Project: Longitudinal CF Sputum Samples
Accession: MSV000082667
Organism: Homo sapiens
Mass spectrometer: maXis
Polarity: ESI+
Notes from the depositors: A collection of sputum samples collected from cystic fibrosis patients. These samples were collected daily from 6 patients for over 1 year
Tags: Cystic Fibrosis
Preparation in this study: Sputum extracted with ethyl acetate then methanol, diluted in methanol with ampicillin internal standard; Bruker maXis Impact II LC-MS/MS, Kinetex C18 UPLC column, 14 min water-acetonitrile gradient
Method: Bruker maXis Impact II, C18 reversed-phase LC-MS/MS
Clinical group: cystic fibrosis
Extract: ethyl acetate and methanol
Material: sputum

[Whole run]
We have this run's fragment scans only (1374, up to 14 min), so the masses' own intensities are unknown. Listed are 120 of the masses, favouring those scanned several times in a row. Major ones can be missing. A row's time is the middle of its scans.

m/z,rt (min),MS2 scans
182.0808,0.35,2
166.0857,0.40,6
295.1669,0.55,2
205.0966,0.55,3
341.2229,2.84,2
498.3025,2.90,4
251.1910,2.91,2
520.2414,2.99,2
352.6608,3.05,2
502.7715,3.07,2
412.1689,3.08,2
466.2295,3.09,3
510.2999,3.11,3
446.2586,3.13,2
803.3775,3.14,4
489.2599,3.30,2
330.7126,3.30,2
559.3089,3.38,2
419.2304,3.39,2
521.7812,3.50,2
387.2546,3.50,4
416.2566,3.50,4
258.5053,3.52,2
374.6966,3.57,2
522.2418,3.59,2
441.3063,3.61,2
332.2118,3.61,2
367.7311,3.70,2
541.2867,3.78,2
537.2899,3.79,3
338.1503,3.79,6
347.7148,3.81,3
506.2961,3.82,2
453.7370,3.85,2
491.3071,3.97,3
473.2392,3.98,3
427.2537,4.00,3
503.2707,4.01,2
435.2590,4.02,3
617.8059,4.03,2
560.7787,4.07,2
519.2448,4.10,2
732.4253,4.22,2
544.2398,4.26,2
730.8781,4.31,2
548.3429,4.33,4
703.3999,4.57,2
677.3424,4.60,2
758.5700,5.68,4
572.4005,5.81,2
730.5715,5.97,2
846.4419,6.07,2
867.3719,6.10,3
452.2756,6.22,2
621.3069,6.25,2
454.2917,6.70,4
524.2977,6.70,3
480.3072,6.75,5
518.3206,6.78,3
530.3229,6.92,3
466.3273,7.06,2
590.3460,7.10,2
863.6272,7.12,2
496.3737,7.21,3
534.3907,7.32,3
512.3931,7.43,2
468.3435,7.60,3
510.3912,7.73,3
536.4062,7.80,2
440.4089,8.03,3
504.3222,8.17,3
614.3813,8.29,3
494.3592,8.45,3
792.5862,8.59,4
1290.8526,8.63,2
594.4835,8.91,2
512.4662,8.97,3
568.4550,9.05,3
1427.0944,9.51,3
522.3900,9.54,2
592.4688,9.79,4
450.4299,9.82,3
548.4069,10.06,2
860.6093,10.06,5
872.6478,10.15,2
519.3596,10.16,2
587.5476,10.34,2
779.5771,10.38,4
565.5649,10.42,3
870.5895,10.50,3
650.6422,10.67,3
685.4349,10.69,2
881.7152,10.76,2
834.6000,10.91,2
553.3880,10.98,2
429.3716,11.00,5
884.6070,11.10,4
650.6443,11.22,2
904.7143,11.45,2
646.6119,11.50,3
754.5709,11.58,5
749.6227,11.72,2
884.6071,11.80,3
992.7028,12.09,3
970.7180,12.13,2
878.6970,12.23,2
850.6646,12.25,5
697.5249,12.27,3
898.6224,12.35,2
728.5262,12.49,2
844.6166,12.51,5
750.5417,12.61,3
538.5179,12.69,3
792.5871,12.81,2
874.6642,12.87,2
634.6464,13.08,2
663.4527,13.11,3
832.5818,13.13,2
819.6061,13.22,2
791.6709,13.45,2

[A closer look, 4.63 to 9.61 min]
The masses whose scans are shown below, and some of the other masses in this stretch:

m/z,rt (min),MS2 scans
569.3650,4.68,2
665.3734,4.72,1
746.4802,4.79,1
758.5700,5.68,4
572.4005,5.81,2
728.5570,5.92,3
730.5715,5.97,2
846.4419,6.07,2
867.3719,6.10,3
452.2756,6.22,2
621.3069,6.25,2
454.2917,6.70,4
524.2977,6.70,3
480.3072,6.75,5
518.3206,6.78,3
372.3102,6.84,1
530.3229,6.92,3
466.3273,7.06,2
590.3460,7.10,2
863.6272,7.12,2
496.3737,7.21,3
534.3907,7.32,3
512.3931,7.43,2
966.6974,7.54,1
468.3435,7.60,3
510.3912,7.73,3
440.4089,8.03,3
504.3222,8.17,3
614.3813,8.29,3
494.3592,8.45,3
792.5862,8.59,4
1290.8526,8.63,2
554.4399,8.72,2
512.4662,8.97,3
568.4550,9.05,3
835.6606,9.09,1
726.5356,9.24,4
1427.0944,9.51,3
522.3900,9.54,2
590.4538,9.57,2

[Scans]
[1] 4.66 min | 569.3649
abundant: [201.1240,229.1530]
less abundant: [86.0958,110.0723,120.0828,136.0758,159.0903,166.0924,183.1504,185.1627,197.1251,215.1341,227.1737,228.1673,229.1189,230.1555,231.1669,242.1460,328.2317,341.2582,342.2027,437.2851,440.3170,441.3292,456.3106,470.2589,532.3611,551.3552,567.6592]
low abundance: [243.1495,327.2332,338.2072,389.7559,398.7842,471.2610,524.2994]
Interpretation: Tentative composition C27H49N6O7+. This scan alone may not settle the call.
Fragment ions:
551.3552 C27H47N6O6+
470.2589 C21H36N5O7+
441.3292 C22H43N5O4+•
437.2851 C21H37N6O4+
341.2582 C22H33N2O+
338.2072 C17H28N3O4+
327.2332 C11H31N6O5+
242.1460 C6H20N5O5+
229.1189 C11H13N6+
159.0903 C10H11N2+
136.0758 C8H10NO+
86.0958 C5H12N+

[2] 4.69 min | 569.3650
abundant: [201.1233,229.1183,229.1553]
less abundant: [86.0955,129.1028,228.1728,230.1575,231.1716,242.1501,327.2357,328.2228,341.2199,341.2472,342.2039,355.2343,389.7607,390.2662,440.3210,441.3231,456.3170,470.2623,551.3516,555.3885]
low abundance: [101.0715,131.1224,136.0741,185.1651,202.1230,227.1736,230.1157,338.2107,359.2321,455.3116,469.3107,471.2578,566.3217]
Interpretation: Tentative composition C27H49N6O7+. This scan alone may not settle the call.
Fragment ions:
551.3516 C27H47N6O6+
469.3107 C22H41N6O5+
456.3170 C22H42N5O5+
440.3210 C22H42N5O4+
359.2321 C21H31N2O3+
342.2039 C18H30O6+•
341.2472 C23H33O2+
341.2199 C18H31NO5+•
328.2228 C16H30N3O4+
242.1501 C11H20N3O3+
202.1230 C13H16NO+
201.1233 C9H17N2O3+
185.1651 C10H21N2O+
129.1028 C6H13N2O+
101.0715 C4H9N2O+
86.0955 C5H12N+

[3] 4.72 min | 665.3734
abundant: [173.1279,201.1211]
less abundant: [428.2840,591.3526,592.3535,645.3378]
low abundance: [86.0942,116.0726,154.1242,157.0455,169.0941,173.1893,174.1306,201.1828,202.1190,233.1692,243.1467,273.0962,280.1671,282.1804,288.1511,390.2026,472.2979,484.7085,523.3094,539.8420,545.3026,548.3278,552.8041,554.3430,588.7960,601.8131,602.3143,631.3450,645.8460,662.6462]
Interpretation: By mass alone: 173.1893 C11H25O+, 173.1279 C8H17N2O2+.

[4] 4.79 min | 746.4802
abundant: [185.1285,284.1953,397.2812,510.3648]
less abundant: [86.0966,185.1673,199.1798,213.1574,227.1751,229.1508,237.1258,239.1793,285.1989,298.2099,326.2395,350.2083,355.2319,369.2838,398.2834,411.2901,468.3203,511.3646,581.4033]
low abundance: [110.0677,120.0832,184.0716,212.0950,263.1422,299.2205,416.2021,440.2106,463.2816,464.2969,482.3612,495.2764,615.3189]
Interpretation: Ion C38H64N7O8+, likely [M+H]+ of C38H63N7O8; structure open. Class: Polypeptides.
Fragment ions:
482.3612 C31H48NO3+
468.3203 C28H42N3O3+
411.2901 C16H39N6O6+
350.2083 C19H24N7+
326.2395 C12H32N5O5+
299.2205 C17H31O4+
284.1953 C14H26N3O3+
263.1422 C19H19O+
239.1793 C18H23+
237.1258 C17H17O+
227.1751 C12H23N2O2+
199.1798 C11H23N2O+
185.1285 C9H17N2O2+
86.0966 C5H12N+

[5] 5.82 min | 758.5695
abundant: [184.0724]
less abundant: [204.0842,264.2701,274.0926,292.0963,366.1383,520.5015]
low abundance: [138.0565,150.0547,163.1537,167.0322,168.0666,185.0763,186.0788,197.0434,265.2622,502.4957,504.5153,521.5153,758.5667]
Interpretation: PC 34:2, C42H80NO8P, [M+H]+; phosphatidylcholine by its class-specific fragments.
Fragment ions:
758.5667 precursor
502.4957 C34H64NO+

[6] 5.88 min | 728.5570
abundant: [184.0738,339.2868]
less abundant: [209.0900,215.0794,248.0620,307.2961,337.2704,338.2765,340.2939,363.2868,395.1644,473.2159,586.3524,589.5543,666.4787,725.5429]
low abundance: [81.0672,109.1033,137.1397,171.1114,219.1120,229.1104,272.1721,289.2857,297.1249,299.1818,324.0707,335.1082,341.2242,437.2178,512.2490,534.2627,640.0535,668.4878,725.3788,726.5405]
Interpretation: Composition C41H79NO7P+; not identified further. This scan alone may not settle the call.

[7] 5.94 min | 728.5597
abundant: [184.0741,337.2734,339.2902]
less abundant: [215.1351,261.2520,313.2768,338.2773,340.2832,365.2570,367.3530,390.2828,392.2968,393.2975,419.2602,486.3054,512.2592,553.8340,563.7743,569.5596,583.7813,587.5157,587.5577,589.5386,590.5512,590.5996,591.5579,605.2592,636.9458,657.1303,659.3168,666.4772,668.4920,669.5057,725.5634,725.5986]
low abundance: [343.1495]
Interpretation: Tentative composition C41H79NO7P+. This scan alone may not settle the call.

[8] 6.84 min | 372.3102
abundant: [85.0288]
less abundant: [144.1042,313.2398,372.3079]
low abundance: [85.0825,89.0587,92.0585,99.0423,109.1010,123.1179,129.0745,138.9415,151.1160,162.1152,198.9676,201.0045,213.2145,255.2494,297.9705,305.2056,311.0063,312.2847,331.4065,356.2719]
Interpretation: Composition C21H42NO4+; not identified further. Class: Fatty Acyls.
Fragment ions:
372.3079 precursor
109.1010 C8H13+
85.0288 C4H5O2+

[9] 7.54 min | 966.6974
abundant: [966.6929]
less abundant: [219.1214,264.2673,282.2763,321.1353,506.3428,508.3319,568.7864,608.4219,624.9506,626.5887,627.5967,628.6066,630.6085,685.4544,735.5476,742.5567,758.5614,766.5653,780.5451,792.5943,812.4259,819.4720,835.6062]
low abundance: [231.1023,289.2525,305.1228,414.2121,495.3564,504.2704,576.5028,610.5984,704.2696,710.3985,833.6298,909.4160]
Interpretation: Tentative composition C51H101NO13P+. This scan alone may not settle the call.

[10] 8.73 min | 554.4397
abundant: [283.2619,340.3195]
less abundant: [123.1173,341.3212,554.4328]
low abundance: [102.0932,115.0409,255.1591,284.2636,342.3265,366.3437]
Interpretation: Composition C32H60NO6+; not identified further. Class: Fatty Acyls.
Fragment ions:
340.3195 C21H42NO2+
283.2619 C18H35O2+
123.1173 C9H15+

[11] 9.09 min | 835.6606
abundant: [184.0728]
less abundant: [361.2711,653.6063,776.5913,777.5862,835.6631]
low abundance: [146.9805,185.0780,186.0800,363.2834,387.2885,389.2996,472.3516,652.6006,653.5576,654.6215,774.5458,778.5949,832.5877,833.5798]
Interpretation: Composition C47H93N2NaO6P+; not identified further.
Fragment ions:
835.6631 precursor
777.5862 C43H83N2NaO6P+
776.5913 C44H84NNaO6P+
361.2711 C21H38NaO3+

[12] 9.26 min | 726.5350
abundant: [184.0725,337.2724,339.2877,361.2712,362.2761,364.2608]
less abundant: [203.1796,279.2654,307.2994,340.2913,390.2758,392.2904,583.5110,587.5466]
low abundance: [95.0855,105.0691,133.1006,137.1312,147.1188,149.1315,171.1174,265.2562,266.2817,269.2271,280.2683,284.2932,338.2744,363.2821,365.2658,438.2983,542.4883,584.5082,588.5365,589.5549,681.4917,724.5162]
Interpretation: Tentative composition C41H75NO7P+. The selected precursor is its M+2 isotope peak.

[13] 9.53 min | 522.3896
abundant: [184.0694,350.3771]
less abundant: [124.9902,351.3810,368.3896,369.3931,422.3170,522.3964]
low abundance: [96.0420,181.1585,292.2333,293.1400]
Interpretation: Composition C27H57NO6P+; not identified further. This scan alone may not settle the call.

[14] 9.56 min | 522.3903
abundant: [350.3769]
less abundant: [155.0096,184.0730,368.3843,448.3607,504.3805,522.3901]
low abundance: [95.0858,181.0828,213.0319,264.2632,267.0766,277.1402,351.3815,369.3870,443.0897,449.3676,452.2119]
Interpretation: Ion C27H57NO6P+, likely [M+H]+ of C27H56NO6P; structure open. Class: Glycerophospholipids.
Ranked candidates for C27H56NO6P [M+H]+:
CCCCCCCCC=CCCCCCCCCCCCCNCCOP(=O)(O)OCC(O)CO (in silico), p=14%
not listed, p=86%
Fragment ions:
522.3901 precursor
504.3805 C27H55NO5P+
350.3769 C24H48N+
155.0096 C3H8O5P+
95.0858 C7H11+

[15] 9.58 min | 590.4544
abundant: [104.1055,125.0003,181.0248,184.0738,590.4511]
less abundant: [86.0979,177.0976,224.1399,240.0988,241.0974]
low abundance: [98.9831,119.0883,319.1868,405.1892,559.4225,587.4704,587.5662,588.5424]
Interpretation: Tentatively the lipid LPC O-24:2 (C32H64NO6P, [M+H]+). This scan alone may not settle the call.
Fragment ions:
590.4511 precursor
241.0974 C12H18O3P+
240.0988 C8H19NO5P+
224.1399 C9H23NO3P+
181.0248 C5H10O5P+
125.0003 C2H6O4P+
98.9831 H4O4P+

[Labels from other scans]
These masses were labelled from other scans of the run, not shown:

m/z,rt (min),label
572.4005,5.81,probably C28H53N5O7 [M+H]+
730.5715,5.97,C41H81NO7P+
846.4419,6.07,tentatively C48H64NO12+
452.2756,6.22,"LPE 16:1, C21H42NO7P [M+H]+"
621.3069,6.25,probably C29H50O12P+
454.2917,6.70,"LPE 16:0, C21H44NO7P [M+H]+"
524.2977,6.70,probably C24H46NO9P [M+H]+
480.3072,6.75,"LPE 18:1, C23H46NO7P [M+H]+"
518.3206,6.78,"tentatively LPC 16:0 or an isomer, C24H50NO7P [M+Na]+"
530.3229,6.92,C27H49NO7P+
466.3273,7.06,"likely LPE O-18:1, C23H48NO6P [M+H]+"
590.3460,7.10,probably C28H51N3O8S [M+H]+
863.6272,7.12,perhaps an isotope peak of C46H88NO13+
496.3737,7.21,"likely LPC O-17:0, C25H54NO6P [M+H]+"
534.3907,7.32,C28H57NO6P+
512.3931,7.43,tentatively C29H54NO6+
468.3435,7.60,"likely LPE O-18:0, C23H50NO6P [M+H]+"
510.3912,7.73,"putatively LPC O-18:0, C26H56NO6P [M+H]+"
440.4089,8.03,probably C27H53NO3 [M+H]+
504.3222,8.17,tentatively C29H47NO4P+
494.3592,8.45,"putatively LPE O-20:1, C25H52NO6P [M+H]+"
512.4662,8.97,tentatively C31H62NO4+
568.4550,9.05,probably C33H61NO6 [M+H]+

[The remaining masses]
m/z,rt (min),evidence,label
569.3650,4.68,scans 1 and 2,tentatively C27H49N6O7+
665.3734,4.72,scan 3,unlabelled
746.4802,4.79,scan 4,probably C38H63N7O8 [M+H]+
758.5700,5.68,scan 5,"PC 34:2, C42H80NO8P [M+H]+"
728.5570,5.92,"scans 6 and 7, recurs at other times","probably C41H79NO7P+ (perhaps background, or a peak's tail)"
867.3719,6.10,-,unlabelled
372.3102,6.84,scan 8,C21H42NO4+
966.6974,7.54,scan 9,tentatively C51H101NO13P+
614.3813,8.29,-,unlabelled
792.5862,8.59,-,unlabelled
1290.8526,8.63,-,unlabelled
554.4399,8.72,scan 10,C32H60NO6+
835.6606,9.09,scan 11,C47H93N2NaO6P+
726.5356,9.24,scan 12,perhaps an isotope peak of C41H75NO7P+
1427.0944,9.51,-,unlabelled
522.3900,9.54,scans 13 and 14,probably C27H56NO6P [M+H]+
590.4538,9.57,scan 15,"tentatively LPC O-24:2, C32H64NO6P [M+H]+"